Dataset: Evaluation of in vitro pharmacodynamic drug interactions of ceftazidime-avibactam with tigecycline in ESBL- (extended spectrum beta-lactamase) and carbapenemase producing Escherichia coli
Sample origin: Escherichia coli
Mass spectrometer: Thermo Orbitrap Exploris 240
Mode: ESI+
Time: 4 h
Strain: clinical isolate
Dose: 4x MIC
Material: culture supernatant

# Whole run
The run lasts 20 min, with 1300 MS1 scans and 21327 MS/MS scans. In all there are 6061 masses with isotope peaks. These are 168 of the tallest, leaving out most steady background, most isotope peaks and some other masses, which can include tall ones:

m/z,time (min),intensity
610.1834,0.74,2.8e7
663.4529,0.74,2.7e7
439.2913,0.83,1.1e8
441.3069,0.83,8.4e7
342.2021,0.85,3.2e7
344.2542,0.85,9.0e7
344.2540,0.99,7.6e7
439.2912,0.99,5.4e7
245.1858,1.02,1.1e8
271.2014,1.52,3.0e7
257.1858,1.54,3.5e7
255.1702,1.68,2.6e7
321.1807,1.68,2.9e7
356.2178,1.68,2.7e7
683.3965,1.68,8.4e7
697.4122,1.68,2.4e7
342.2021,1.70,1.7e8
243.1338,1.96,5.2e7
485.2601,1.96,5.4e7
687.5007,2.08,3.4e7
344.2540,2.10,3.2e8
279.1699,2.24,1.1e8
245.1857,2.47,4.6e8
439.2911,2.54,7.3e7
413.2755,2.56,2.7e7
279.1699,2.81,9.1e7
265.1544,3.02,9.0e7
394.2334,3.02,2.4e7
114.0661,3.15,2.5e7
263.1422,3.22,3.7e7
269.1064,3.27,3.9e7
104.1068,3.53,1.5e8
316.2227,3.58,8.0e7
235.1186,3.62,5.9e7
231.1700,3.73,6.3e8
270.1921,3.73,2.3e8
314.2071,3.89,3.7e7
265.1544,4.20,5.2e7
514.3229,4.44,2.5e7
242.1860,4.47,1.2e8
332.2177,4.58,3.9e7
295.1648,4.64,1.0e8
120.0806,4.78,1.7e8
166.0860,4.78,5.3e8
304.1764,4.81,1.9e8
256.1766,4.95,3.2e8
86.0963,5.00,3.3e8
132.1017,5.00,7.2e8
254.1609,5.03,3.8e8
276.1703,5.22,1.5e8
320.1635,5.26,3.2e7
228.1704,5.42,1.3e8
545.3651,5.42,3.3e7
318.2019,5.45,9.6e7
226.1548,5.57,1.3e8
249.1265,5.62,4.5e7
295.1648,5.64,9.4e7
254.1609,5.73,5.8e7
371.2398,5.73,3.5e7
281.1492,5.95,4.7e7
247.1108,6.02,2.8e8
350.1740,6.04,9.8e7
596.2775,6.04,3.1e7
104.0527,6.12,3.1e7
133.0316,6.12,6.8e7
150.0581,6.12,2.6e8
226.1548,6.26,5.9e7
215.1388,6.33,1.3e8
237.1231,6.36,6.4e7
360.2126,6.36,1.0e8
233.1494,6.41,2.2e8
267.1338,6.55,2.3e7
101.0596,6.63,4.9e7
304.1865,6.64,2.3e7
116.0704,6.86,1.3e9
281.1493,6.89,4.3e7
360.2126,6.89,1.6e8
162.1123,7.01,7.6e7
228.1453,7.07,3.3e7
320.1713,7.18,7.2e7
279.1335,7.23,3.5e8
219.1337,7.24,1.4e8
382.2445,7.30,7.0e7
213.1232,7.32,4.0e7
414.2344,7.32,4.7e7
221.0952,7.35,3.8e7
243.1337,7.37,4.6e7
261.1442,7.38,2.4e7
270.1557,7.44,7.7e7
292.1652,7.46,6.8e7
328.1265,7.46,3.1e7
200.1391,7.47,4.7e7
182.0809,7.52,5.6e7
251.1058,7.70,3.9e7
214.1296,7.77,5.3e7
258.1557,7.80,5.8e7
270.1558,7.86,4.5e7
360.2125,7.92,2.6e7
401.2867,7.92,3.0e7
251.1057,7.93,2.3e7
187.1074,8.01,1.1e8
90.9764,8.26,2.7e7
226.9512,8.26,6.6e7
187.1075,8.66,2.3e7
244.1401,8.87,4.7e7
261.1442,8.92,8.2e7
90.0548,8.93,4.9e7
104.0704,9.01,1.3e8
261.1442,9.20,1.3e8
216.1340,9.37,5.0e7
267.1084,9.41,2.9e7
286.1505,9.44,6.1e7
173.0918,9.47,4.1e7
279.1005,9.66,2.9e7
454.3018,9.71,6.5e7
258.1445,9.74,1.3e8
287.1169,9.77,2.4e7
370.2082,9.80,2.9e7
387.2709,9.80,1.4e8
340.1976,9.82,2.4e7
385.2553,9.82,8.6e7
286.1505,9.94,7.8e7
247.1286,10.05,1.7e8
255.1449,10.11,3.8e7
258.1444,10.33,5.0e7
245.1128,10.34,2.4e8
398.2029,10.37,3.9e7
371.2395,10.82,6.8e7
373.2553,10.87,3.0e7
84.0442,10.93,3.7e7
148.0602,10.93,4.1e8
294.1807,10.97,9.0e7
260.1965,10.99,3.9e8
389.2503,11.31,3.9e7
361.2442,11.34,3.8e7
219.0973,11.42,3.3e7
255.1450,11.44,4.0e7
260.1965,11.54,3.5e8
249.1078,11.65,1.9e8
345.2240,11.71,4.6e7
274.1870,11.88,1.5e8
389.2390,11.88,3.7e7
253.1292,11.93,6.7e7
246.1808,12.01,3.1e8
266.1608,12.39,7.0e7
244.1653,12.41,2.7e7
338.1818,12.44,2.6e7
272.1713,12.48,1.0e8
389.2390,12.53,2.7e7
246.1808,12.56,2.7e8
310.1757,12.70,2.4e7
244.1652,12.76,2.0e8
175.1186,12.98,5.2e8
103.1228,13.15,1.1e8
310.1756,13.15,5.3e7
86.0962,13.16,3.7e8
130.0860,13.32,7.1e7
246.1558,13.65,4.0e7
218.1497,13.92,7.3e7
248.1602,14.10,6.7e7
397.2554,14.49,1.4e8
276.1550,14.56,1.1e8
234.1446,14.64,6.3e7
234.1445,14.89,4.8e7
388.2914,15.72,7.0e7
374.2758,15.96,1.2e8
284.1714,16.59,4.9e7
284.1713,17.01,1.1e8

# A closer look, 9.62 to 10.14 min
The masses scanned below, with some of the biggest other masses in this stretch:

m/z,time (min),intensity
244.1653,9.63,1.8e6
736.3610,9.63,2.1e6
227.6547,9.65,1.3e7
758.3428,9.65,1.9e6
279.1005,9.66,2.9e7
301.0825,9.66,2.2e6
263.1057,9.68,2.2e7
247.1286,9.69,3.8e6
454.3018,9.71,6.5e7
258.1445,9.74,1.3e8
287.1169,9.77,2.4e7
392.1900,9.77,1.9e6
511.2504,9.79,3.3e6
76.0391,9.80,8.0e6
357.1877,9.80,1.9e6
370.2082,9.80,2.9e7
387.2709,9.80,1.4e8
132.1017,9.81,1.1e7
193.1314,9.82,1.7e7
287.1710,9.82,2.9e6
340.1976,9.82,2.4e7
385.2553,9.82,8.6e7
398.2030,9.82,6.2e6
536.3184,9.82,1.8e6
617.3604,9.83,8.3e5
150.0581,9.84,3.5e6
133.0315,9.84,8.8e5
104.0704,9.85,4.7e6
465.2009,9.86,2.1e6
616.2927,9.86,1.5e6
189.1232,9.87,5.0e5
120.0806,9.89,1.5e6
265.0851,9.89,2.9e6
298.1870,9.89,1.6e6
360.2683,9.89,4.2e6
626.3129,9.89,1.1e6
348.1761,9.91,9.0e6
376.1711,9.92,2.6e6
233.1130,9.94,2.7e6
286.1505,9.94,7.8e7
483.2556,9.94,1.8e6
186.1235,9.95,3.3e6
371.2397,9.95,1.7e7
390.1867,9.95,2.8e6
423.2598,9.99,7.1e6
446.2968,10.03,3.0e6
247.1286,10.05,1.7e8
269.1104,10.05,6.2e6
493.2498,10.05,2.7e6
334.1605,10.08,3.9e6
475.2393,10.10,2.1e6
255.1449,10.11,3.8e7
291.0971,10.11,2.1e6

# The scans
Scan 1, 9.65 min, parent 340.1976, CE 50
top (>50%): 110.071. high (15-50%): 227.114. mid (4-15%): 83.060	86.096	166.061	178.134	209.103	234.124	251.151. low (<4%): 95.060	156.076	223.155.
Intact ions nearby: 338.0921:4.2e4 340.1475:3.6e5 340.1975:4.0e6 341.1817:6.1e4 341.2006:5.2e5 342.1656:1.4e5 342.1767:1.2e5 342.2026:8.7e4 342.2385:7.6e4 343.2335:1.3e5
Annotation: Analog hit: Histidinyl-Isoleucine | CCC(C)C(NC(=O)C(N)Cc1c[nH]cn1)C(=O)O | [M+H]+ | delta +71.0371 | +C3H5NO. That gives C15H25N5O4 ([M+H]+). Suggests an alanine-size residue added. The formula is firmer than the structure.
Assigned peaks:
251.151 = C12H19N4O2+ (loss of C3H7NO2)
227.114 = C9H15N4O3+ (loss of C6H11NO)
223.155 = C11H19N4O+ (loss of C4H7NO3)
209.103 = C9H13N4O2+ (loss of C6H13NO2)
178.134 = C10H16N3+ (loss of C5H10N2O4)
166.061 = C7H8N3O2+ (loss of C8H18N2O2)
156.076 = C6H10N3O2+ (loss of C9H16N2O2)
110.071 = C5H8N3+
95.060 = C5H7N2+
86.096 = C5H12N+
83.060 = C4H7N2+

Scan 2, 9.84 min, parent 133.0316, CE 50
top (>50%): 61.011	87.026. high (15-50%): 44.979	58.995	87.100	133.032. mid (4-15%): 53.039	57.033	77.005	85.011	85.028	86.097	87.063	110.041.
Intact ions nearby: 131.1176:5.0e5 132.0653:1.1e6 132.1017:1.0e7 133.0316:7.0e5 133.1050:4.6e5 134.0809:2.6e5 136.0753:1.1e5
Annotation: The ion is C5H9O2S+. (p = 1.00).
Assigned peaks:
133.032 = C5H9O2S+ (precursor)
87.026 = C4H7S+ (loss of CH2O2)
85.028 = C4H5O2+ (loss of CH4S)
85.011 = C4H5S+ (loss of CH4O2)
77.005 = C2H5OS+ (loss of C3H4O)
61.011 = C2H5S+ (loss of C3H4O2)
58.995 = C2H3S+ (loss of C3H6O2)
57.033 = C3H5O+ (loss of C2H4OS)
53.039 = C4H5+ (loss of CH4O2S)
44.979 = CHS+ (loss of C4H8O2)

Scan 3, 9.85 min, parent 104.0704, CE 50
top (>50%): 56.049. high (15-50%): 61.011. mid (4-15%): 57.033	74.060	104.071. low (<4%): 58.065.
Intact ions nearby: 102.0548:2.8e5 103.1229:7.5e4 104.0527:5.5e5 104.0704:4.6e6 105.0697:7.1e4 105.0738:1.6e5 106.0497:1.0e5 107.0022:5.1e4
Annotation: The ion is C4H10NO2+. (p = 1.00).
Assigned peaks:
104.071 = C4H10NO2+ (precursor)
74.060 = C3H8NO+ (loss of CH2O)
57.033 = C3H5O+ (loss of CH5NO)
56.049 = C3H6N+ (loss of CH4O2)

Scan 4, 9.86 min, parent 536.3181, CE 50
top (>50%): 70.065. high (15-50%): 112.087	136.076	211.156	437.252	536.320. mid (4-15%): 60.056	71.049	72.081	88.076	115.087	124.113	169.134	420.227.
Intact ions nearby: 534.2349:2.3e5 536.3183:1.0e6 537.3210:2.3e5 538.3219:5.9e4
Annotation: Ion C25H42N7O6+, likely [M+H]+ of C25H41N7O6; structure open. (p = 0.98). Likely class: Polypeptides.
Assigned peaks:
536.320 = C25H42N7O6+ (precursor)
211.156 = C10H19N4O+
169.134 = C9H17N2O+
136.076 = C8H10NO+
124.113 = C8H14N+
115.087 = C5H11N2O+
112.087 = C5H10N3+
88.076 = C4H10NO+
72.081 = C4H10N+
71.049 = C4H7O+
70.065 = C4H8N+

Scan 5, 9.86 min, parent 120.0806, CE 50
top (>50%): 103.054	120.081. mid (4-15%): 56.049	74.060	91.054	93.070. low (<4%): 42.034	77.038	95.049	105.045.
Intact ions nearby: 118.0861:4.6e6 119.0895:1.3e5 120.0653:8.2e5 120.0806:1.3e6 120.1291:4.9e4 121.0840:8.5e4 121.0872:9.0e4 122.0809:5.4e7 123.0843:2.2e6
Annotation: The ion is C8H10N+. (p = 1.00).
Assigned peaks:
120.081 = C8H10N+ (precursor)
103.054 = C8H7+ (loss of NH3)
93.070 = C7H9+ (loss of HCN)
91.054 = C7H7+ (loss of CH3N)
77.038 = C6H5+ (loss of C2H5N)
56.049 = C3H6N+ (loss of C5H4)

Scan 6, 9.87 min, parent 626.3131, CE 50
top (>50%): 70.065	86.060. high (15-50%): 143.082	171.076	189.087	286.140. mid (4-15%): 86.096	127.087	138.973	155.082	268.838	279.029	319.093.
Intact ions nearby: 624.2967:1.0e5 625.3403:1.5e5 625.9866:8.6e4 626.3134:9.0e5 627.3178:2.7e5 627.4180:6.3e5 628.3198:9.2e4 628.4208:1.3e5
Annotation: The ion is C27H44N7O10+. (p = 0.93). Likely class: Polypeptides.
Assigned peaks:
189.087 = C7H13N2O4+
171.076 = C7H11N2O3+
155.082 = C7H11N2O2+
143.082 = C6H11N2O2+
127.087 = C6H11N2O+
86.096 = C5H12N+
86.060 = C4H8NO+
70.065 = C4H8N+

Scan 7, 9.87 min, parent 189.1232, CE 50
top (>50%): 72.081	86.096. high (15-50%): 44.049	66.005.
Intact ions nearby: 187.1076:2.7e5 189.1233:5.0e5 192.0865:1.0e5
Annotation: Ion C8H17N2O3+, likely [M+H]+ of C8H16N2O3; structure open. (p = 0.93). Likely class: Carboxylic acids and derivatives.
Structure candidates for C8H16N2O3 [M+H]+, most likely first:
Gly-Ile, CCC(C)C(NC(=O)CN)C(=O)O 0.29
not listed 0.71
Assigned peaks:
86.096 = C5H12N+ (loss of C3H5NO3)
72.081 = C4H10N+ (loss of C4H7NO3)
44.049 = C2H6N+ (loss of C6H11NO3)

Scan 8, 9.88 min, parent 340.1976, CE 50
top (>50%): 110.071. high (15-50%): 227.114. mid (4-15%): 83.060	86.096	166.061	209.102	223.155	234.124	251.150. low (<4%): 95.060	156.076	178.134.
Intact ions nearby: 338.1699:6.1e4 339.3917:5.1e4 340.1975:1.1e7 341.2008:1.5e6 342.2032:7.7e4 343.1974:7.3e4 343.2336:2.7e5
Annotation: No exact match. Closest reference: Histidinyl-Isoleucine, CCC(C)C(NC(=O)C(N)Cc1c[nH]cn1)C(=O)O ([M+H]+ 269.1608), shifted by +71.0371 (+C3H5NO). So [M+H]+ of C15H25N5O4. Likely change: an alanine-size residue added. The link is tentative.
Assigned peaks:
251.150 = C12H19N4O2+ (loss of C3H7NO2)
227.114 = C9H15N4O3+ (loss of C6H11NO)
223.155 = C11H19N4O+ (loss of C4H7NO3)
209.102 = C9H13N4O2+ (loss of C6H13NO2)
178.134 = C10H16N3+ (loss of C5H10N2O4)
166.061 = C7H8N3O2+ (loss of C8H18N2O2)
156.076 = C6H10N3O2+ (loss of C9H16N2O2)
110.071 = C5H8N3+
95.060 = C5H7N2+
86.096 = C5H12N+
83.060 = C4H7N2+

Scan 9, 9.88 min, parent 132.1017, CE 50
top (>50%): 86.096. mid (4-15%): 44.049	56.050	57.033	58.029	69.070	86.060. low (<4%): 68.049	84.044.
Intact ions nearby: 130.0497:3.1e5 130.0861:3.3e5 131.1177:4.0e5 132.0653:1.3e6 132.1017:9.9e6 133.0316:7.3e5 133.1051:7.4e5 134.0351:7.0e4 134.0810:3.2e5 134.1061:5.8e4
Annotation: The ion is C6H14NO2+. (p = 1.00). Likely class: Carboxylic acids and derivatives. May be an in-source fragment.
Assigned peaks:
86.096 = C5H12N+ (loss of CH2O2)
86.060 = C4H8NO+ (loss of C2H6O)
69.070 = C5H9+ (loss of CH5NO2)
58.029 = C2H4NO+ (loss of C4H10O)
57.033 = C3H5O+ (loss of C3H9NO)
56.050 = C3H6N+ (loss of C3H8O2)
44.049 = C2H6N+ (loss of C4H8O2)

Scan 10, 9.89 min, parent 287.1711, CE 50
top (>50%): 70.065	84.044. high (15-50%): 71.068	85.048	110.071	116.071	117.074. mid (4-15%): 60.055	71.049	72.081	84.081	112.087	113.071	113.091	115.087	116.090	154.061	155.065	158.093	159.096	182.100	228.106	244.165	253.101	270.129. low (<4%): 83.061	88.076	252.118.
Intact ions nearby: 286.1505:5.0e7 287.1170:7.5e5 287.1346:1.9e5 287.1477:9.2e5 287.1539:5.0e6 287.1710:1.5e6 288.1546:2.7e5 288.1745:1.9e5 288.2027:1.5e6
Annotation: Ion C12H23N4O4+, likely [M+H]+ of C12H22N4O4; structure open. (p = 0.93).
Assigned peaks:
244.165 = C11H22N3O3+ (loss of HNCO)
158.093 = C6H12N3O2+ (loss of C6H11NO2)
154.061 = C6H8N3O2+ (loss of C6H15NO2)
116.071 = C5H10NO2+ (loss of C7H13N3O2)
115.087 = C5H11N2O+ (loss of C7H12N2O3)
113.071 = C5H9N2O+ (loss of C7H14N2O3)
112.087 = C5H10N3+ (loss of C7H13NO4)
110.071 = C5H8N3+ (loss of C7H15NO4)
84.081 = C5H10N+
84.044 = C4H6NO+
72.081 = C4H10N+
71.049 = C4H7O+
70.065 = C4H8N+

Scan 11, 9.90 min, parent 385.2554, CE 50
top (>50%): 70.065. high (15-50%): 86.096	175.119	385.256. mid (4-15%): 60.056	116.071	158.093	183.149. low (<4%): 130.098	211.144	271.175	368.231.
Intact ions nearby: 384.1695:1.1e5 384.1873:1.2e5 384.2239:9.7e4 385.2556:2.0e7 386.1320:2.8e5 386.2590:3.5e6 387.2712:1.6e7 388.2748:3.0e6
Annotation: Ion C17H33N6O4+, likely [M+H]+ of C17H32N6O4; structure open. (p = 1.00). Likely class: Polypeptides.
Structure candidates for C17H32N6O4 [M+H]+, most likely first:
prolylisoleucylarginine, CCC(C)C(NC(=O)C1CCCN1)C(=O)NC(CCCN=C(N)N)C(=O)O 0.34
Pro-Leu-Arg, CC(C)CC(NC(=O)C1CCCN1)C(=O)NC(CCCN=C(N)N)C(=O)O 0.05
not listed 0.61
Assigned peaks:
385.256 = C17H33N6O4+ (precursor)
183.149 = C10H19N2O+
175.119 = C6H15N4O2+
158.093 = C6H12N3O2+
116.071 = C5H10NO2+
86.096 = C5H12N+
70.065 = C4H8N+

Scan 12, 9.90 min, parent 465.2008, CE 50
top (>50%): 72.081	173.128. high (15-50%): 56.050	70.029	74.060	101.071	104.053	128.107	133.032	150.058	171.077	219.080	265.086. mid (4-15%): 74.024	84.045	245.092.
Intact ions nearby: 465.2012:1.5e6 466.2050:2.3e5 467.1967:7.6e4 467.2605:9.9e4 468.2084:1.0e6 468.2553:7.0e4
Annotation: Ion C18H33N4O8S+, likely [M+H]+ of C18H32N4O8S; structure open. (p = 0.99). Likely class: Carboxylic acids and derivatives.
Structure candidates for C18H32N4O8S [M+H]+, most likely first:
CSCCC(NC(=O)C(CC(=O)O)NC(=O)C(NC(=O)C(N)C(C)O)C(C)C)C(=O)O (in silico) 0.06
CSCCC(NC(=O)CC(NC(=O)C(NC(=O)C(N)C(C)O)C(C)C)C(=O)O)C(=O)O (in silico) 0.05
not listed 0.89
Assigned peaks:
173.128 = C8H17N2O2+
171.077 = C7H11N2O3+
150.058 = C5H12NO2S+
133.032 = C5H9O2S+
128.107 = C7H14NO+
104.053 = C4H10NS+
101.071 = C4H9N2O+
84.045 = C4H6NO+
74.060 = C3H8NO+
74.024 = C2H4NO2+
72.081 = C4H10N+
70.029 = C3H4NO+
56.050 = C3H6N+

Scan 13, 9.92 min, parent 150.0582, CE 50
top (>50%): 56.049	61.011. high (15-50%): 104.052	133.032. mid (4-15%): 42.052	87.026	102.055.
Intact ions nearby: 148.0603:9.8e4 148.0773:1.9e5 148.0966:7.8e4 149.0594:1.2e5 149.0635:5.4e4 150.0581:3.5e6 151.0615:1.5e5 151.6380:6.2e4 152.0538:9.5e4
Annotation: [M+H]+, C5H11NO2S, NC(CCSC)C(=O)O, Methionine [level 2]. Compound class: Organic acids and derivatives / Carboxylic acids and derivatives.
Assigned peaks:
133.032 = C5H9O2S+ (loss of NH3)
104.052 = C4H10NS+ (loss of CH2O2)
102.055 = C4H8NO2+ (loss of CH4S)
87.026 = C4H7S+ (loss of CH5NO2)
61.011 = C2H5S+ (loss of C3H7NO2)
56.049 = C3H6N+ (loss of C2H6O2S)

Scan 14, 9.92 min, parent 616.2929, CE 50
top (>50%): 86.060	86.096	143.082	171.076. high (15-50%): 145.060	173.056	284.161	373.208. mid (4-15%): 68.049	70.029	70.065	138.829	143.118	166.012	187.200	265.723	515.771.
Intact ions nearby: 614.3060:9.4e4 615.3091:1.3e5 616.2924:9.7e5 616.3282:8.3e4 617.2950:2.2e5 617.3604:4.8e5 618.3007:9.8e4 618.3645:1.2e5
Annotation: Ion C25H42N7O11+, likely [M+H]+ of C25H41N7O11; structure open. (p = 0.95). Likely class: Carboxylic acids and derivatives.
Assigned peaks:
373.208 = C16H29N4O6+
284.161 = C13H22N3O4+
173.056 = C6H9N2O4+
171.076 = C7H11N2O3+
145.060 = C5H9N2O3+
143.118 = C7H15N2O+
143.082 = C6H11N2O2+
86.096 = C5H12N+
86.060 = C4H8NO+
70.065 = C4H8N+
70.029 = C3H4NO+
68.049 = C4H6N+

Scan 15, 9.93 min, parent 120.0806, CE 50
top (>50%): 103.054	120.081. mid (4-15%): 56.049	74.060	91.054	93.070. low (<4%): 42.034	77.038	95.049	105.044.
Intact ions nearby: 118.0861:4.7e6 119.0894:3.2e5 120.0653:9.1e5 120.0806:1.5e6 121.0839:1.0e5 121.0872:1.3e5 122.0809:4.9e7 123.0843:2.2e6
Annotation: The ion is C8H10N+. (p = 1.00).
Assigned peaks:
120.081 = C8H10N+ (precursor)
103.054 = C8H7+ (loss of NH3)
93.070 = C7H9+ (loss of HCN)
91.054 = C7H7+ (loss of CH3N)
77.038 = C6H5+ (loss of C2H5N)
56.049 = C3H6N+ (loss of C5H4)

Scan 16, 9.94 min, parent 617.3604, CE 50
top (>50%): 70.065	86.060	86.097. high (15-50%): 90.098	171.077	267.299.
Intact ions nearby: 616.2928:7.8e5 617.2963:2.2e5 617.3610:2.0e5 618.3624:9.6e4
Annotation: The ion is C26H49N8O9+. (p = 0.96).
Assigned peaks:
171.077 = C7H11N2O3+
86.097 = C5H12N+
86.060 = C4H8NO+
70.065 = C4H8N+

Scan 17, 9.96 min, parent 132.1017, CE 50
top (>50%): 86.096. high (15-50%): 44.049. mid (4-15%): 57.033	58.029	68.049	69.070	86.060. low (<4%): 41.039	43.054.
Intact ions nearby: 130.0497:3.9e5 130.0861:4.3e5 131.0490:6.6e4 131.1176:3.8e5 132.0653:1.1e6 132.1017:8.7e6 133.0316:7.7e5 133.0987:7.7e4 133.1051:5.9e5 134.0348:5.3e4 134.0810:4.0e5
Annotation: Formula C6H13NO2, ion [M+H]+. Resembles Leucine (O=C(O)C(N)CC(C)C) but not peak for peak; possibly an isomer. Ambiguous: Norleucine (CCCCC(N)C(=O)O) fits too. Class: Organic acids and derivatives / Carboxylic acids and derivatives.
Assigned peaks:
86.096 = C5H12N+ (loss of CH2O2)
69.070 = C5H9+ (loss of CH5NO2)
44.049 = C2H6N+ (loss of C4H8O2)
43.054 = C3H7+ (loss of C3H7NO2)
41.039 = C3H5+ (loss of C3H9NO2)

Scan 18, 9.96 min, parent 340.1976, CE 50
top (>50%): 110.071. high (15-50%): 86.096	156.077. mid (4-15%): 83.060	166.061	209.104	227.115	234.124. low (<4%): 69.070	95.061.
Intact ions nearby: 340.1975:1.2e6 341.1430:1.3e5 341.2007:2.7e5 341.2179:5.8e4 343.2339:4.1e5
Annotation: Ion C15H26N5O4+, likely [M+H]+ of C15H25N5O4; structure open. (p = 0.98). Likely class: Polypeptides.
Structure candidates for C15H25N5O4 [M+H]+, most likely first:
CCC(C)C(N)C(=O)NC(Cc1cnc[nH]1)C(=O)NC(C)C(=O)O 0.46
CC(C)CC(N)C(=O)NC(Cc1cnc[nH]1)C(=O)NC(C)C(=O)O 0.04
not listed 0.50
Assigned peaks:
234.124 = C12H16N3O2+ (loss of C3H10N2O2)
227.115 = C11H17NO4+•
166.061 = C7H8N3O2+ (loss of C8H18N2O2)
156.077 = C6H10N3O2+ (loss of C9H16N2O2)
110.071 = C5H8N3+
86.096 = C5H12N+
83.060 = C4H7N2+

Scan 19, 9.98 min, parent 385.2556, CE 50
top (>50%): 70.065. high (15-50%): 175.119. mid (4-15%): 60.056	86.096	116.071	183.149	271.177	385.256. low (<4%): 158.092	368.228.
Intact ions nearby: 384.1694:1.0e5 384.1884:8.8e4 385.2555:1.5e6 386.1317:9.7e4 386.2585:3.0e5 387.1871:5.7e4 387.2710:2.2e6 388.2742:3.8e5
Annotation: Ion C17H33N6O4+, likely [M+H]+ of C17H32N6O4; structure open. (p = 0.99). Likely class: Polypeptides.
Structure candidates for C17H32N6O4 [M+H]+, most likely first:
prolylisoleucylarginine, CCC(C)C(NC(=O)C1CCCN1)C(=O)NC(CCCN=C(N)N)C(=O)O 0.34
Pro-Leu-Arg, CC(C)CC(NC(=O)C1CCCN1)C(=O)NC(CCCN=C(N)N)C(=O)O 0.05
not listed 0.61
Assigned peaks:
385.256 = C17H33N6O4+ (precursor)
271.177 = C12H23N4O3+ (loss of C5H10N2O)
183.149 = C10H19N2O+
175.119 = C6H15N4O2+
116.071 = C5H10NO2+
86.096 = C5H12N+
70.065 = C4H8N+

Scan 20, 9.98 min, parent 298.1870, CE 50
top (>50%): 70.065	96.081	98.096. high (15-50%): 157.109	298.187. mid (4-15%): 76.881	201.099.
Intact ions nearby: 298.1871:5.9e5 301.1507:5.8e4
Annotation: The ion is C13H24N5O3+. (p = 0.97). Likely class: Carboxylic acids and derivatives.
Assigned peaks:
298.187 = C13H24N5O3+ (precursor)
157.109 = C6H13N4O+ (loss of C7H11NO2)
98.096 = C6H12N+
96.081 = C6H10N+
70.065 = C4H8N+

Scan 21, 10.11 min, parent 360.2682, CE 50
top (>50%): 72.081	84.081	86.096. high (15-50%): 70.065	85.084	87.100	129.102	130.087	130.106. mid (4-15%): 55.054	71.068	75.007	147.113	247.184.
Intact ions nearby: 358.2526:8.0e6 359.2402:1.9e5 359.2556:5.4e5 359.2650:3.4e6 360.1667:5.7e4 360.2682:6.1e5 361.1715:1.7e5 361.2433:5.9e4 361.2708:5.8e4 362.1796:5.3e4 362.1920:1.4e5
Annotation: Ion C17H35N4O4+, likely [M+H]+ of C17H34N4O4; structure open. The selected precursor is its M+1 isotope peak. (p = 0.93)

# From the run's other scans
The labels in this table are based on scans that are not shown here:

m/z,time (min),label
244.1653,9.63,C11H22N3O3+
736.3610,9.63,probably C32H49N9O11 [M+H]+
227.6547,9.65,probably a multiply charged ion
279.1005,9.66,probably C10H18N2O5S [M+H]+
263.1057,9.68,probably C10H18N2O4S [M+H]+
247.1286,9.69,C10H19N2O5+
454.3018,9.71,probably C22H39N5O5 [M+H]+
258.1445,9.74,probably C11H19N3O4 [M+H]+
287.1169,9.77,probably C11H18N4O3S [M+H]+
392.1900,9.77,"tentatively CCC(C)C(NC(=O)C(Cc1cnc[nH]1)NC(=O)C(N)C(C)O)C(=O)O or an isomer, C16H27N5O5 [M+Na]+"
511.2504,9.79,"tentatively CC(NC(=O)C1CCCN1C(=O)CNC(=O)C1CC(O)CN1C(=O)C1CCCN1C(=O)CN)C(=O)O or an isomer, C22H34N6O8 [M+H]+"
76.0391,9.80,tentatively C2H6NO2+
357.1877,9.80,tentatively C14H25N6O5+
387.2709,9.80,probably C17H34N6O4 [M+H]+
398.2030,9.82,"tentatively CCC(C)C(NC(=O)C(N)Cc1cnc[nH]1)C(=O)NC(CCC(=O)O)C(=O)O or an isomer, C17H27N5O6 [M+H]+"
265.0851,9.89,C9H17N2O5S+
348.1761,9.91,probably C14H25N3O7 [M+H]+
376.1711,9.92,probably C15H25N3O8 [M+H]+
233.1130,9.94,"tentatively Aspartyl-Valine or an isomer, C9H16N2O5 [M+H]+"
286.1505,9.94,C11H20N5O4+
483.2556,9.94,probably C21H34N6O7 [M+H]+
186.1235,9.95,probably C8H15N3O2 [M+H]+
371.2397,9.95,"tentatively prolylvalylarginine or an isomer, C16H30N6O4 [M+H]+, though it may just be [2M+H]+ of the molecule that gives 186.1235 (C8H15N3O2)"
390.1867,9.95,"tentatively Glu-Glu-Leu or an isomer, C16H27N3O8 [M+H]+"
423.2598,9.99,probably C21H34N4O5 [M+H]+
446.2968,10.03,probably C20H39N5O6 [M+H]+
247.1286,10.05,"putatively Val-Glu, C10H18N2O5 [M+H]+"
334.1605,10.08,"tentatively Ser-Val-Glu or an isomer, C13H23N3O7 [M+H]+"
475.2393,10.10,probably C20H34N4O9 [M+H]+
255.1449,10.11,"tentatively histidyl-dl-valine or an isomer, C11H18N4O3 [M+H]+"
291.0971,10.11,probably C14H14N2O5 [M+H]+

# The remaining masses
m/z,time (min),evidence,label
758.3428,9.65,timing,probably [M+Na]+ of the molecule that gives 736.3610 (C32H49N9O11)
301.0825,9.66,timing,probably [M+Na]+ of the molecule that gives 279.1005 (C10H18N2O5S)
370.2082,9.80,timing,probably [M+H]+ of the molecule that gives 392.1900 (C16H27N5O5)
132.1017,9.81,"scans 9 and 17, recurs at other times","tentatively Leucine or an isomer, C6H13NO2 [M+H]+ (perhaps background, or a peak's tail)"
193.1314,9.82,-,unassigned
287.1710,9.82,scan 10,probably C12H22N4O4 [M+H]+
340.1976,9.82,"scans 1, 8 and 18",probably C15H25N5O4 [M+H]+
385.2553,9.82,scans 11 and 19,probably C17H32N6O4 [M+H]+
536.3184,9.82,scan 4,probably C25H41N7O6 [M+H]+
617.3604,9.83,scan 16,C26H49N8O9+
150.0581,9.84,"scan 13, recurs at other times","putatively Methionine, C5H11NO2S [M+H]+ (perhaps background, or a peak's tail)"
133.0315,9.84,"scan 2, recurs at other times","C5H9O2S+ (perhaps background, or a peak's tail)"
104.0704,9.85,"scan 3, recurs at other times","C4H10NO2+ (perhaps background, or a peak's tail)"
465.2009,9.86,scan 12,probably C18H32N4O8S [M+H]+
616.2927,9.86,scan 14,probably C25H41N7O11 [M+H]+
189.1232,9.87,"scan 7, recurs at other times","probably C8H16N2O3 [M+H]+ (perhaps background, or a peak's tail)"
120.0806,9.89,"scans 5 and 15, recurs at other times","C8H10N+ (perhaps background, or a peak's tail)"
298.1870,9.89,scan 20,C13H24N5O3+
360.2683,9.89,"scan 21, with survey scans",probably an isotope peak of 359.2649
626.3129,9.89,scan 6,C27H44N7O10+
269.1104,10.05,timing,probably [M+Na]+ of the molecule that gives 247.1286 (putatively Val-Glu)
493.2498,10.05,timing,probably [2M+H]+ of the molecule that gives 247.1286 (putatively Val-Glu)

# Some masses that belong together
- At 9.63 min, 2 masses probably come from one molecule, C32H49N9O11: 736.3610 [M+H]+ and 758.3428 [M+Na]+.
- At 9.66 min, 2 masses probably come from one molecule, C10H18N2O5S: 279.1005 [M+H]+ and 301.0825 [M+Na]+.
- At 9.77 min, 2 masses probably come from one molecule, tentatively CCC(C)C(NC(=O)C(Cc1cnc[nH]1)NC(=O)C(N)C(C)O)C(=O)O or an isomer (C16H27N5O5): 392.1900 [M+Na]+ and 370.2082 [M+H]+.
- At 10.05 min, 3 masses probably come from one molecule, putatively Val-Glu (C10H18N2O5): 247.1286 [M+H]+, 269.1104 [M+Na]+ and 493.2498 [2M+H]+.